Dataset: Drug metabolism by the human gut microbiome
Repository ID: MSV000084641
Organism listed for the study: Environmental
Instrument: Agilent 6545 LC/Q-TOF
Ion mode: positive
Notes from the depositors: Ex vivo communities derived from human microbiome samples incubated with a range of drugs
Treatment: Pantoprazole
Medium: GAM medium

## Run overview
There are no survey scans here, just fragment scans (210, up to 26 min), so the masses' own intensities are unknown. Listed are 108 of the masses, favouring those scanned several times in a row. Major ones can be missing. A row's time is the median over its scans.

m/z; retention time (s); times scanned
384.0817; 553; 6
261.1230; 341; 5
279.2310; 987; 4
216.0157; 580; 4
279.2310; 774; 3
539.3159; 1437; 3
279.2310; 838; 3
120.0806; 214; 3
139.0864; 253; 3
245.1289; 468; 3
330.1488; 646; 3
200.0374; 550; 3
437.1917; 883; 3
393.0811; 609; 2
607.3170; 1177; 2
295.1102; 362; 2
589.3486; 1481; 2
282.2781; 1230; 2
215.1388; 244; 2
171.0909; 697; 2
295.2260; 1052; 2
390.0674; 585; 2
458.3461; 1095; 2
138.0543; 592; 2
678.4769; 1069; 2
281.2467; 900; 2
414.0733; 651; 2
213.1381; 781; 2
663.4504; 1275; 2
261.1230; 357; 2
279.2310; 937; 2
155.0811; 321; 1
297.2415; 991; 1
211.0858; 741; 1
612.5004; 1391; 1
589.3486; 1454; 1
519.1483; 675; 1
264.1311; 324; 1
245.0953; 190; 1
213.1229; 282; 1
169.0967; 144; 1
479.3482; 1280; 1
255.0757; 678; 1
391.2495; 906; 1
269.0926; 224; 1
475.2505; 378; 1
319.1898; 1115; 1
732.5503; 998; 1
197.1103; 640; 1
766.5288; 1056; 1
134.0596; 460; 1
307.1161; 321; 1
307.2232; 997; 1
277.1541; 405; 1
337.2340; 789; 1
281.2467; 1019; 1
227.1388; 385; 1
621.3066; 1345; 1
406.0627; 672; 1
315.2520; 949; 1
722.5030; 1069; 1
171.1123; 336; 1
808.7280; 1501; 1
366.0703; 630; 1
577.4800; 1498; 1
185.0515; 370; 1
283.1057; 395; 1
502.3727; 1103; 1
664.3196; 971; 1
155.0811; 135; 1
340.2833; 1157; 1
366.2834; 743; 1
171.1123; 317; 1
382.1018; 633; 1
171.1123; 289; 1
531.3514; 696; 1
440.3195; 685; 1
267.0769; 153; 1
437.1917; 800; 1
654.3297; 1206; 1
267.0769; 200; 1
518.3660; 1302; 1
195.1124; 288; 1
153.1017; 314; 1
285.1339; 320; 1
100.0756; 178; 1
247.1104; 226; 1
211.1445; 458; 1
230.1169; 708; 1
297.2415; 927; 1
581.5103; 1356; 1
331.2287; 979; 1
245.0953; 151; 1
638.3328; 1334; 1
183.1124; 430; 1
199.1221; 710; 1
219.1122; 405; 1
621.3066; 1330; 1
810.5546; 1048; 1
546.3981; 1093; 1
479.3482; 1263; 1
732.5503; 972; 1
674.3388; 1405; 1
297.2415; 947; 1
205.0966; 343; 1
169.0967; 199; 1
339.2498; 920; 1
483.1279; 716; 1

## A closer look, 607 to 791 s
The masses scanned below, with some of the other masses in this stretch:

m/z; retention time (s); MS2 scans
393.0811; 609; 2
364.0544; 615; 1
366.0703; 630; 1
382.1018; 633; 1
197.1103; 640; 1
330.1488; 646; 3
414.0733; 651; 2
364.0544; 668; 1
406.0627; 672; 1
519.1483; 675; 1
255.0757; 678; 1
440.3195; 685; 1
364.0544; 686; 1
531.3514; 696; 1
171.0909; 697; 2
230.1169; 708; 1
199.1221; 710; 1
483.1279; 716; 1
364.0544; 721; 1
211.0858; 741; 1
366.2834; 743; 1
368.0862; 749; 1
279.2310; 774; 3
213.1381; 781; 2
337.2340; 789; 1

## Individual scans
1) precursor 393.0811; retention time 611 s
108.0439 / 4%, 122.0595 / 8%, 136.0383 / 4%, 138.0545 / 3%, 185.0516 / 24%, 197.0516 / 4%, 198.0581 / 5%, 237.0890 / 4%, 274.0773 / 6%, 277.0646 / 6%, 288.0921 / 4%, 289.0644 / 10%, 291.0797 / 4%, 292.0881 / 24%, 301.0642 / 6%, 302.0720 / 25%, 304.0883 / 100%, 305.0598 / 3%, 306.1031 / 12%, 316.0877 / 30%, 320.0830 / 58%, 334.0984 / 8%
Ranked ion formulas (unconfirmed): C20H14FN4O2S+, score 0.89. Top candidate: [M+H]+ of C20H13FN4O2S. If C20H14FN4O2S+: assigned ions: 334.0984 C19H13FN3O2+, 306.1031 C18H13FN3O+, 277.0646 C18H10FO2+, 274.0773 C17H9FN3+, 197.0516 C12H6FN2+, 185.0516 C11H6FN2+. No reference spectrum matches.

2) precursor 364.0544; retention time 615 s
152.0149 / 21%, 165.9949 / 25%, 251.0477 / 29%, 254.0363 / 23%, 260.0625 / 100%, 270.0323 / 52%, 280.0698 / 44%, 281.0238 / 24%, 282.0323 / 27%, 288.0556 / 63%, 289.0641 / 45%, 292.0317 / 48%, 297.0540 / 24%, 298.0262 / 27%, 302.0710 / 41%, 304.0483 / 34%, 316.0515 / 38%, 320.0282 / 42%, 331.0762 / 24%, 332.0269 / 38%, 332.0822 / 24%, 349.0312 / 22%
Ion formula probably C16H12F2N3O3S+.
Peak assignments: 332.0822 = C16H12F2N3O3+ (S lost); 332.0269 = C15H8F2N3O2S+ (CH4O lost); 320.0282 = C14H8F2N3O2S+ (C2H4O lost); 316.0515 = C15H8F2N3O3+ (CH4S lost); 302.0710 = C15H10F2N3O2+ (CH2OS lost); 298.0262 = C14H8N3O3S+ (C2H4F2 lost); 288.0556 = C14H8F2N3O2+ (C2H4OS lost); 251.0477 = C11H11N2O3S+ (C5HF2N lost)

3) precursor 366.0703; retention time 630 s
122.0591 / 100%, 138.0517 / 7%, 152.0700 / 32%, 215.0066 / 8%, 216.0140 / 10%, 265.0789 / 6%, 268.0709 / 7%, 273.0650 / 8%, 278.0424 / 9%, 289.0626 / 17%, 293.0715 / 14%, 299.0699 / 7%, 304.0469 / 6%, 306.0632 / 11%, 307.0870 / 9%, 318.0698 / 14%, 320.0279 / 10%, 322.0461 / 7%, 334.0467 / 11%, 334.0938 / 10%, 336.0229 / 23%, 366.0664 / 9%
The ion is C16H14F2N3O3S+.
Peak assignments: 366.0664 = precursor; 336.0229 = C14H8F2N3O3S+ (C2H6 lost); 334.0467 = C15H10F2N3O2S+ (CH4O lost); 322.0461 = C14H10F2N3O2S+ (C2H4O lost); 320.0279 = C14H8F2N3O2S+ (C2H6O lost); 307.0870 = C15H13F2N2O3+ (CHNS lost); 293.0715 = C14H11F2N2O3+ (C2H3NS lost); 289.0626 = C14H13N2O3S+ (C2HF2N lost); 278.0424 = C14H10F2NOS+ (C2H4N2O2 lost); 273.0650 = C14H10FN2O3+ (C2H4FNS lost); 122.0591 = C7H8NO+

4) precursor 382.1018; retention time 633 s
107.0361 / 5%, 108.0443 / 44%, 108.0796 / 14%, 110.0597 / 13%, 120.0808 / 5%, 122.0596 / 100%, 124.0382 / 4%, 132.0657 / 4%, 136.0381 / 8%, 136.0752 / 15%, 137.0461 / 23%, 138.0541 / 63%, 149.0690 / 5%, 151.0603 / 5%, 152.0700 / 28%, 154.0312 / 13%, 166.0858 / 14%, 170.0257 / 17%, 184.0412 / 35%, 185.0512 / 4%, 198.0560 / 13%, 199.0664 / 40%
Likely formula C17H17F2N3O3S ([M+H]+, ion C17H18F2N3O3S+).
Peak assignments: 170.0257 = C7H8NO2S+; 149.0690 = C8H9N2O+; 138.0541 = C7H8NO2+; 136.0381 = C7H6NO2+; 132.0657 = C5H10NO3+; 108.0796 = C7H10N+
Candidates for C17H17F2N3O3S [M+H]+, with the chance of each: COc1ccnc(CSc2nc3ccc(OC(F)F)cc3n2C)c1OC (0.08); COc1ccnc(CSc2nc3cc(OC(F)F)ccc3n2C)c1OC (0.06); COc1cnc(CSc2nc3ccc(OC(F)F)cc3[nH]2)c(C)c1OC (0.06); none of these (0.80)

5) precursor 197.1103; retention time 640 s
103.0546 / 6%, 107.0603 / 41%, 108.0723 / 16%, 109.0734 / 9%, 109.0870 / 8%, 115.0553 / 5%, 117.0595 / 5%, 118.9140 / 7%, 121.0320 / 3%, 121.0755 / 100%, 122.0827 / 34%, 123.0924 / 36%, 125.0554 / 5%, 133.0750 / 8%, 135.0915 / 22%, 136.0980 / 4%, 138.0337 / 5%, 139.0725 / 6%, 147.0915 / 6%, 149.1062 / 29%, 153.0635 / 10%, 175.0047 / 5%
Ion formula probably C10H17N2S+.
Peak assignments: 149.1062 = C9H13N2+ (CH4S lost); 147.0915 = C9H11N2+; 135.0915 = C8H11N2+ (C2H6S lost); 133.0750 = C8H9N2+; 123.0924 = C7H11N2+ (C3H6S lost); 121.0755 = C7H9N2+ (C3H8S lost); 107.0603 = C6H7N2+ (C4H10S lost); 103.0546 = C8H7+

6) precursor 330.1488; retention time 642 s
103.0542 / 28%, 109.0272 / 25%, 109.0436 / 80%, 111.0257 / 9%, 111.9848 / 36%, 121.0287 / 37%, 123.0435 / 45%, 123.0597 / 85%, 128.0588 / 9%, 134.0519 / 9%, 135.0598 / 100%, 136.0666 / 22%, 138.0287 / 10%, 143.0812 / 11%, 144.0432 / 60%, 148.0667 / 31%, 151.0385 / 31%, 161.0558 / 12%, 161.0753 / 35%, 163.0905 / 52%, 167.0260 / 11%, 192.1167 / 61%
[M+H]+ of C19H20FNO3, probably Paroxetine, Fc1ccc(C2CCNCC2COc2ccc3c(c2)OCO3)cc1.
Peak assignments: 192.1167 = C12H15FN+ (C7H6O3 lost); 163.0905 = C11H12F+ (C8H9NO3 lost); 161.0753 = C11H10F+ (C8H11NO3 lost); 151.0385 = C8H7O3+ (C11H14FN lost); 144.0432 = C9H6NO+ (C10H15FO2 lost); 135.0598 = C9H8F+ (C10H13NO3 lost); 123.0597 = C8H8F+; 109.0436 = C7H6F+ fluorobenzyl; 109.0272 = C6H5O2+
Candidates for C19H20FNO3 [M+H]+, with the chance of each: Paroxetine, Fc1ccc(C2CCNCC2COc2ccc3c(c2)OCO3)cc1 (0.78); none of these (0.22)

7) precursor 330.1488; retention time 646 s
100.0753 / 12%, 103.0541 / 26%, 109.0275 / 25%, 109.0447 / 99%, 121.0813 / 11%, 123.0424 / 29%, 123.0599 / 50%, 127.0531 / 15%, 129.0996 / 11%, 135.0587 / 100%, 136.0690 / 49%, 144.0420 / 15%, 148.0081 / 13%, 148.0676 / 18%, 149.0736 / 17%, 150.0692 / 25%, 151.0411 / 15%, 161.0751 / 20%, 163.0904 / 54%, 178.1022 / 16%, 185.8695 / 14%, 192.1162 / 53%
[M+H]+ of C19H20FNO3, probably Paroxetine, Fc1ccc(C2CCNCC2COc2ccc3c(c2)OCO3)cc1.
Peak assignments: 192.1162 = C12H15FN+ (C7H6O3 lost); 178.1022 = C11H13FN+ (C8H8O3 lost); 163.0904 = C11H12F+ (C8H9NO3 lost); 161.0751 = C11H10F+ (C8H11NO3 lost); 135.0587 = C9H8F+ (C10H13NO3 lost); 127.0531 = C10H7+; 123.0599 = C8H8F+; 123.0424 = C7H7O2+; 109.0447 = C7H6F+ fluorobenzyl; 109.0275 = C6H5O2+; 100.0753 = C5H10NO+
Candidates for C19H20FNO3 [M+H]+, with the chance of each: Paroxetine, Fc1ccc(C2CCNCC2COc2ccc3c(c2)OCO3)cc1 (0.78); Fc1ccc(C2CCNCC2COc2ccc3cc2OCO3)cc1 (0.06); none of these (0.16)

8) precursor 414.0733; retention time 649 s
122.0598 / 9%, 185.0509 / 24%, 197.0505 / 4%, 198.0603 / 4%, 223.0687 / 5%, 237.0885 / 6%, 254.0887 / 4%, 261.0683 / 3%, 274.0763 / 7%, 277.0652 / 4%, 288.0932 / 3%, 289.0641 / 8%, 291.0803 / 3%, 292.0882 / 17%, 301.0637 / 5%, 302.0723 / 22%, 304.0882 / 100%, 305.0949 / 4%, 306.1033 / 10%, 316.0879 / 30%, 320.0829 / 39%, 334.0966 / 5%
Ranked ion formulas (unconfirmed): C17H15F3N3O4S+, score 0.12. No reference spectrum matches.

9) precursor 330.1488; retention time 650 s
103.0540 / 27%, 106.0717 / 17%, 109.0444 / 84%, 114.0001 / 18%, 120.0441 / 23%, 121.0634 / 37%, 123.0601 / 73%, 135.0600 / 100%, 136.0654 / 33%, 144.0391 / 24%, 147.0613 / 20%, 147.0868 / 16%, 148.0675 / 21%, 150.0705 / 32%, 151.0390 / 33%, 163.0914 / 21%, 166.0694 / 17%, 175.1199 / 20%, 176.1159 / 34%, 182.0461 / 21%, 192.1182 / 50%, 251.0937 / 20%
[M+H]+ of C19H20FNO3; best candidate, uncertain: Paroxetine, Fc1ccc(C2CCNCC2COc2ccc3c(c2)OCO3)cc1. Class: Piperidines.
Peak assignments: 192.1182 = C12H15FN+ (C7H6O3 lost); 163.0914 = C11H12F+ (C8H9NO3 lost); 151.0390 = C8H7O3+ (C11H14FN lost); 150.0705 = C9H9FN+ (C10H12O3 lost); 147.0613 = C10H8F+ (C9H13NO3 lost); 135.0600 = C9H8F+ (C10H13NO3 lost); 123.0601 = C8H8F+; 121.0634 = C8H9O+; 109.0444 = C7H6F+
Candidates for C19H20FNO3 [M+H]+, with the chance of each: Paroxetine, Fc1ccc(C2CCNCC2COc2ccc3c(c2)OCO3)cc1 (0.58); none of these (0.42)

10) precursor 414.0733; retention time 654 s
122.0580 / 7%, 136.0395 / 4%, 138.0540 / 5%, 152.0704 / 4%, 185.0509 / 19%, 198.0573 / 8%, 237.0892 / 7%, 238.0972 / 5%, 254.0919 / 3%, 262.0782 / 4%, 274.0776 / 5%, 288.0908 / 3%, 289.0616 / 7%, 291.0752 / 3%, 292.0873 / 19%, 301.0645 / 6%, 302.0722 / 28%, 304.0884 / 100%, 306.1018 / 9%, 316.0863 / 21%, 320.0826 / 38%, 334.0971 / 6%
Ranked ion formulas (unconfirmed): C17H15F3N3O4S+, score 0.12. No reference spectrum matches.

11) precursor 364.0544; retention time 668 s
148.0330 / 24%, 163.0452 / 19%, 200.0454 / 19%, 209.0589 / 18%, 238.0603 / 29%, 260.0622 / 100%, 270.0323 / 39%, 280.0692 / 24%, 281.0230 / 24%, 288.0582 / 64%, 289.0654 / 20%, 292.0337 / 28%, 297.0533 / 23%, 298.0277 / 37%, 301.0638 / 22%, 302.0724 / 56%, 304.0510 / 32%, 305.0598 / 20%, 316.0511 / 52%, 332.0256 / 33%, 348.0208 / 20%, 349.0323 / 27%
Likely formula C16H11F2N3O3S ([M+H]+, ion C16H12F2N3O3S+).
Peak assignments: 348.0208 = C15H8F2N3O3S+ (CH4 lost); 316.0511 = C15H8F2N3O3+ (CH4S lost); 304.0510 = C14H8F2N3O3+ (C2H4S lost); 302.0724 = C15H10F2N3O2+ (CH2OS lost); 148.0330 = C4H7FN3S+

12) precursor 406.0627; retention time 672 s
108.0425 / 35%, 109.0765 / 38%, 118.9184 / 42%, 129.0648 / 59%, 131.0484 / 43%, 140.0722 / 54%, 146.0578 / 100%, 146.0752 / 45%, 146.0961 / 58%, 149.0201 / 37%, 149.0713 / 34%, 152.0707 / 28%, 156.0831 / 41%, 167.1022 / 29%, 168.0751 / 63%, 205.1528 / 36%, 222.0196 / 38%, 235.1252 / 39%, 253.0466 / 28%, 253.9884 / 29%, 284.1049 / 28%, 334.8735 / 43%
Level 4: C16H18FN3O4S | [M+K]+.
Peak assignments: 253.9884 = C8H9KNO4S+ (C8H9FN2 lost); 253.0466 = C11H15FKOS+ (C5H3N3O3 lost); 235.1252 = C13H16FN2O+ (C3H2KNO3S lost); 168.0751 = C7H10N3O2+; 156.0831 = C8H14NS+; 140.0722 = C4H11FNO3+; 129.0648 = C5H9N2O2+; 118.9184 = KO3S+

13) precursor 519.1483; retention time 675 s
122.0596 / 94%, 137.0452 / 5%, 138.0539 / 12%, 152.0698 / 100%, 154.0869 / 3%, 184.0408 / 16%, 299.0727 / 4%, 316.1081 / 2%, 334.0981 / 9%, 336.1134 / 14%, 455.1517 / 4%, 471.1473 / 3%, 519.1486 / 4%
Likely formula C24H24F2N4O5S ([M+H]+, ion C24H25F2N4O5S+).
Peak assignments: 519.1486 = precursor; 138.0539 = C7H8NO2+
Candidates for C24H24F2N4O5S [M+H]+, with the chance of each: COc1ccnc(CSc2nc3cc(OC(F)F)ccc3n2Cc2nccc(OC)c2OC)c1OC (0.38); COc1ccnc(CSc2nc3ccc(OC(F)F)cc3n2Cc2nccc(OC)c2OC)c1OC (0.14); COc1cnc(Cn2c(SCc3nccc(OC)c3OC)nc3cc(OC(F)F)ccc32)cc1OC (0.06); none of these (0.42)

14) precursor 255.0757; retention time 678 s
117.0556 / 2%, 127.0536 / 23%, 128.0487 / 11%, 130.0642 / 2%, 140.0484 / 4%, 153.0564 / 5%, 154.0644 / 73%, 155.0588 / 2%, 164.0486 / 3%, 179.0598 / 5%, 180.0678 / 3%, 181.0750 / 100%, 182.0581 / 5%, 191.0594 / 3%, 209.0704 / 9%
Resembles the [M+H]+ spectrum of methyl 1-oxo-4-(1H-pyrrol-2-yl)-2H-isoquinoline-3-carboxylate (COC(=O)c1[nH]c(=O)c2ccccc2c1-c1ccc[nH]1, m/z 269.0921); the precursor differs by -CH2. (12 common, 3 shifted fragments) Likely C14H10N2O3, observed as [M+H]+. Likely change: one CH2 fewer (demethylated form or lower homolog). The scaffold is a hypothesis.
Peak assignments: 209.0704 = C13H9N2O+ (CH2O2 lost); 191.0594 = C13H7N2+ (CH2O2 + H2O lost); 181.0750 = C12H9N2+ (C2H2O3 lost); 179.0598 = C12H7N2+ (C2H4O3 lost); 155.0588 = C10H7N2+ (C4H4O3 lost); 154.0644 = C11H8N+ (C3H3NO3 lost); 140.0484 = C10H6N+ (C4H5NO3 lost); 128.0487 = C9H6N+ (C5H5NO3 lost); 127.0536 = C10H7+ (C4H4N2O3 lost)

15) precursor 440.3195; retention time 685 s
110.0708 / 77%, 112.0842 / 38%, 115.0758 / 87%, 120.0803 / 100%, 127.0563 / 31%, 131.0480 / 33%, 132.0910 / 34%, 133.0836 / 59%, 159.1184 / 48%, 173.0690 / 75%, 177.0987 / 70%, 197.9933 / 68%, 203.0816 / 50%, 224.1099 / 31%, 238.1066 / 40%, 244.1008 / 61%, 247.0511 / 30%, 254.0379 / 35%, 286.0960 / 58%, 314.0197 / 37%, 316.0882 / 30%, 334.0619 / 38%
Fragments with one fitting formula: 120.0803 C8H10N+, 115.0758 C6H11O2+. Commonly read as 120.0803 (phenylalanine immonium), though other structures fit. No formula scored well. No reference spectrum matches.

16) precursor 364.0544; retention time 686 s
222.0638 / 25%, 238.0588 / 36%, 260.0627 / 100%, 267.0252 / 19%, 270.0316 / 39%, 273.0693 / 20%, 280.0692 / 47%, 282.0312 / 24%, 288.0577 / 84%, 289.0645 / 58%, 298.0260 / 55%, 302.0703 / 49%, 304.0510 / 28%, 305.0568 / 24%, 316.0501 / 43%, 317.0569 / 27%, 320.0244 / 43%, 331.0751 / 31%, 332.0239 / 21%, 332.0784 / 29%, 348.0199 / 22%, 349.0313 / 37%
Likely formula C16H11F2N3O3S ([M+H]+, ion C16H12F2N3O3S+).
Peak assignments: 316.0501 = C15H8F2N3O3+ (CH4S lost); 305.0568 = C15H11F2N2OS+ (CHNO2 lost); 304.0510 = C14H8F2N3O3+ (C2H4S lost); 302.0703 = C15H10F2N3O2+ (CH2OS lost); 238.0588 = C13H8N3O2+ (C3H4F2OS lost); 222.0638 = C13H8N3O+ (C3H4F2O2S lost)

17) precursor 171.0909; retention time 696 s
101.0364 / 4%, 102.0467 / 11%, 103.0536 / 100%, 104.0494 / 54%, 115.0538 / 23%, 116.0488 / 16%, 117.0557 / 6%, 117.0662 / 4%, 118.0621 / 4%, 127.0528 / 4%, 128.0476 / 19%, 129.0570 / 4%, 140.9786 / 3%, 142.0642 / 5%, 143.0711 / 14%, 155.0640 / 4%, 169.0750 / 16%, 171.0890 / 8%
Ion formula probably C11H11N2+.
Peak assignments: 171.0890 = precursor; 142.0642 = C10H8N+ (CH3N lost); 128.0476 = C9H6N+ (C2H5N lost); 127.0528 = C10H7+ (CH4N2 lost); 116.0488 = C8H6N+ (C3H5N lost); 115.0538 = C9H7+ (C2H4N2 lost); 104.0494 = C7H6N+ (C4H5N lost); 103.0536 = C8H7+ (C3H4N2 lost)

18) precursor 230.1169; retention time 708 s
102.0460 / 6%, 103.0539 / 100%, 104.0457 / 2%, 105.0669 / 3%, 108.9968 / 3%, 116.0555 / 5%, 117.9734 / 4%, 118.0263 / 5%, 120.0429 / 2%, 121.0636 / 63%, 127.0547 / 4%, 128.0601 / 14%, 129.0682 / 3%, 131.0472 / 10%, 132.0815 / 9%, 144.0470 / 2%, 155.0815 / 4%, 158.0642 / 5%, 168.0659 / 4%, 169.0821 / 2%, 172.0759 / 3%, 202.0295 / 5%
Ion formula probably C14H16NO2+.
Peak assignments: 132.0815 = C9H10N+ (C5H6O2 lost); 127.0547 = C10H7+ (C4H9NO2 lost); 121.0636 = C8H9O+ (C6H7NO lost); 103.0539 = C8H7+ (C6H9NO2 lost)

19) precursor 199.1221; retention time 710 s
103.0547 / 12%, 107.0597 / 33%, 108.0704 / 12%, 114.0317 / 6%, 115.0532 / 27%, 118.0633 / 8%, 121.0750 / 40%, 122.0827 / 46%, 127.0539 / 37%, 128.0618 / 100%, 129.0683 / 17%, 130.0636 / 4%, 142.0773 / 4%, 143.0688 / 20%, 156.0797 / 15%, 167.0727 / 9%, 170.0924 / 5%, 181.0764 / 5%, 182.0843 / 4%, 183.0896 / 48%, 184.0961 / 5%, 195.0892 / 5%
Likely formula C13H14N2 ([M+H]+, ion C13H15N2+).
Peak assignments: 183.0896 = C12H11N2+ (CH4 lost); 156.0797 = C11H10N+ (C2H5N lost); 129.0683 = C10H9+ (C3H6N2 lost); 127.0539 = C10H7+ (C3H8N2 lost); 121.0750 = C7H9N2+ (C6H6 lost); 118.0633 = C8H8N+ (C5H7N lost); 115.0532 = C9H7+ (C4H8N2 lost); 107.0597 = C6H7N2+ (C7H8 lost); 103.0547 = C8H7+ (C5H8N2 lost)

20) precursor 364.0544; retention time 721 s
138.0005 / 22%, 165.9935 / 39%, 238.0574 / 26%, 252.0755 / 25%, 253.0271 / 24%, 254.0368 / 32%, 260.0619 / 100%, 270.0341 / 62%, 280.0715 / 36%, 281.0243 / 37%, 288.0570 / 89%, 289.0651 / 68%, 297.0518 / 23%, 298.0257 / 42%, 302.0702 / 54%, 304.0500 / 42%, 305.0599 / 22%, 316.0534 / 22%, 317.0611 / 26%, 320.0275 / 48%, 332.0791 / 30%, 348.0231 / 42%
Ion formula probably C16H12F2N3O3S+.
Peak assignments: 348.0231 = C15H8F2N3O3S+ (CH4 lost); 320.0275 = C14H8F2N3O2S+ (C2H4O lost); 304.0500 = C14H8F2N3O3+ (C2H4S lost); 302.0702 = C15H10F2N3O2+ (CH2OS lost); 297.0518 = C13H11F2N2O2S+ (C3HNO lost)

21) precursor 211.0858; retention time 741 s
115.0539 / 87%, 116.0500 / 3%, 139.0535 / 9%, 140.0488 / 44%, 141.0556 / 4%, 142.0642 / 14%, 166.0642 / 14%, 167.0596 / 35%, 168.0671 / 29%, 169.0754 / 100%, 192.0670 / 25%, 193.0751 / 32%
Likely formula C13H10N2O ([M+H]+, ion C13H11N2O+).
Peak assignments: 193.0751 = C13H9N2+ (H2O lost); 169.0754 = C11H9N2+ (C2H2O lost); 167.0596 = C11H7N2+ (C2H4O lost); 166.0642 = C12H8N+ (CH3NO lost); 142.0642 = C10H8N+ (C3H3NO lost); 140.0488 = C10H6N+ (C3H5NO lost); 139.0535 = C11H7+ (C2H4N2O lost); 115.0539 = C9H7+ (C4H4N2O lost)

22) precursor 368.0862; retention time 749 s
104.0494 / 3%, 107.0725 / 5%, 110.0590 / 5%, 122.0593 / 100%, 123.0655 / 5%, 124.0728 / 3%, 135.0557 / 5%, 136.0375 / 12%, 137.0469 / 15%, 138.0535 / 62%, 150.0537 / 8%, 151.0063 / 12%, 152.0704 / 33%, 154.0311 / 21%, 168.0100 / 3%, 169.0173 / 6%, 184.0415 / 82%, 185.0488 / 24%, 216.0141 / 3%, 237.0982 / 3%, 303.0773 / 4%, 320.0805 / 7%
Pantoprazole sulfide, COc1ccnc(CSc2nc3ccc(OC(F)F)cc3[nH]2)c1OC or a close isomer (C16H15F2N3O3S, [M+H]+).
Peak assignments: 320.0805 = C15H12F2N3O3+ (CH4S lost); 185.0488 = C11H6FN2+ (C5H10FNO3S lost); 150.0537 = C8H8NO2+; 138.0535 = C7H8NO2+; 136.0375 = C7H6NO2+; 110.0590 = C6H8NO+
Candidates for C16H15F2N3O3S [M+H]+, with the chance of each: Pantoprazole sulfide, COc1ccnc(CSc2nc3ccc(OC(F)F)cc3[nH]2)c1OC (0.43); none of these (0.57)

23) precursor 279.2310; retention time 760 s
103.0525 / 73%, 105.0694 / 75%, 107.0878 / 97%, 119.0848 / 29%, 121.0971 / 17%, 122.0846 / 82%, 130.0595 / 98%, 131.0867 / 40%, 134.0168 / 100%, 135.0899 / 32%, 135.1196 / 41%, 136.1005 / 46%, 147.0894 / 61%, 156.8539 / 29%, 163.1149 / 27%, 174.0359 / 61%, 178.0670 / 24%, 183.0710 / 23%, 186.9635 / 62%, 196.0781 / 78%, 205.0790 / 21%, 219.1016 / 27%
Ion formula probably C18H31O2+. Much of the strong signal is not assigned to this ion.

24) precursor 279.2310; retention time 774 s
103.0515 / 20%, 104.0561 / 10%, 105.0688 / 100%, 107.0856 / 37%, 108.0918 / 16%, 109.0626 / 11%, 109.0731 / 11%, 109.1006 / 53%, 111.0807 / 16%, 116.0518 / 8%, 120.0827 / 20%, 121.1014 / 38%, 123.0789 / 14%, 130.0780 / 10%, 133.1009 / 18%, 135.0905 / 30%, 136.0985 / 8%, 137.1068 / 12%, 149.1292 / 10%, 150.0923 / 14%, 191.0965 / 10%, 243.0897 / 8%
Ranked ion formulas (unconfirmed): C18H31O2+, score 0.66. If C18H31O2+: peaks explained: 133.1009 C10H13+, 123.0789 C8H11O+, 121.1014 C9H13+, 111.0807 C7H11O+, 109.1006 C8H13+, 107.0856 C8H11+, 105.0688 C8H9+. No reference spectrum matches.

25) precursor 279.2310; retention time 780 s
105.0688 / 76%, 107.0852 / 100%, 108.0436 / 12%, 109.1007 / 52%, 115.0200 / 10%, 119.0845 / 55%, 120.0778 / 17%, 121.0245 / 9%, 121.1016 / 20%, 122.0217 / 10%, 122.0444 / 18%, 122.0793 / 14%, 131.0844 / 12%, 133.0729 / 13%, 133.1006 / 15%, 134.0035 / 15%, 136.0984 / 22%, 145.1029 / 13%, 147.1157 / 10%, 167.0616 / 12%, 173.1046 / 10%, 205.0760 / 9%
Ion formula probably C18H31O2+.
Peak assignments: 147.1157 = C11H15+ (C7H16O2 lost); 133.1006 = C10H13+ (C8H18O2 lost); 131.0844 = C10H11+; 121.1016 = C9H13+ (C9H18O2 lost); 119.0845 = C9H11+ (C9H20O2 lost); 109.1007 = C8H13+ (C10H18O2 lost); 107.0852 = C8H11+ (C10H20O2 lost); 105.0688 = C8H9+ (C10H22O2 lost)

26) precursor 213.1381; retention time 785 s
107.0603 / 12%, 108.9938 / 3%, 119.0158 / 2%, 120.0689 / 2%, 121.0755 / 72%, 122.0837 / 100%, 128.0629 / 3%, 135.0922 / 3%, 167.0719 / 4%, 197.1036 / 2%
Likely formula C14H16N2 ([M+H]+, ion C14H17N2+).
Peak assignments: 121.0755 = C7H9N2+ (C7H8 lost); 107.0603 = C6H7N2+ (C8H10 lost)
Candidates for C14H16N2 [M+H]+, with the chance of each: 3,5-dimethyl-2-(2-phenylethyl)pyrazine, Cc1cnc(CCc2ccccc2)c(C)n1 (0.09); 2,5-dimethyl-3-(2-phenylethyl)pyrazine, Cc1cnc(C)c(CCc2ccccc2)n1 (in silico) (0.03); none of these (0.88)

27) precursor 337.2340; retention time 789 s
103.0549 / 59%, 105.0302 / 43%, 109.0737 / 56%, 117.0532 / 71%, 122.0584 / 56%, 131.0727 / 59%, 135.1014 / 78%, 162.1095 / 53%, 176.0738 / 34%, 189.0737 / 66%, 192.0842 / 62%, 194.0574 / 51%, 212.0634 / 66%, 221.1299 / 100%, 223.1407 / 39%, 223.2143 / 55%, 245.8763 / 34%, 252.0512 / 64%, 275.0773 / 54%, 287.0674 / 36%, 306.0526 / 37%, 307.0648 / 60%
Fragments with one fitting formula: 135.1014 C6H15O3+, 117.0532 C5H9O3+, 103.0549 C8H7+. No formula scored well. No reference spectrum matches.

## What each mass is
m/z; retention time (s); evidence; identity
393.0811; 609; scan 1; unknown
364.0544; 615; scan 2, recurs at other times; tentatively C16H12F2N3O3S+ (perhaps background, or a peak's tail)
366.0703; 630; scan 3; C16H14F2N3O3S+
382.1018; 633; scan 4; probably C17H17F2N3O3S [M+H]+
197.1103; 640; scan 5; tentatively C10H17N2S+
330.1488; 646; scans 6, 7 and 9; likely Paroxetine, C19H20FNO3 [M+H]+
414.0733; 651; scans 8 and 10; unknown
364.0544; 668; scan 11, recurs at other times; probably C16H11F2N3O3S [M+H]+ (perhaps background, or a peak's tail)
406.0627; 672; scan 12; probably C16H18FN3O4S [M+K]+
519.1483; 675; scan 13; probably C24H24F2N4O5S [M+H]+
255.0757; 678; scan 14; probably C14H10N2O3 [M+H]+
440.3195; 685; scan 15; unknown
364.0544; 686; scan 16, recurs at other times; probably C16H11F2N3O3S [M+H]+ (perhaps background, or a peak's tail)
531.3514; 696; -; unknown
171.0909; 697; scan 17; tentatively C11H11N2+
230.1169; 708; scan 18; tentatively C14H16NO2+
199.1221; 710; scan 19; probably C13H14N2 [M+H]+
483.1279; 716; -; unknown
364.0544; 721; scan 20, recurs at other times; tentatively C16H12F2N3O3S+ (perhaps background, or a peak's tail)
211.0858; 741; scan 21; probably C13H10N2O [M+H]+
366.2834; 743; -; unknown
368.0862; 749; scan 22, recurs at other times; Pantoprazole sulfide or an isomer, C16H15F2N3O3S [M+H]+ (perhaps background, or a peak's tail)
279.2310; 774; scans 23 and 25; tentatively C18H31O2+ (the spectrum may be mixed)
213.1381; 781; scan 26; probably C14H16N2 [M+H]+
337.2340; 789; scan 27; unknown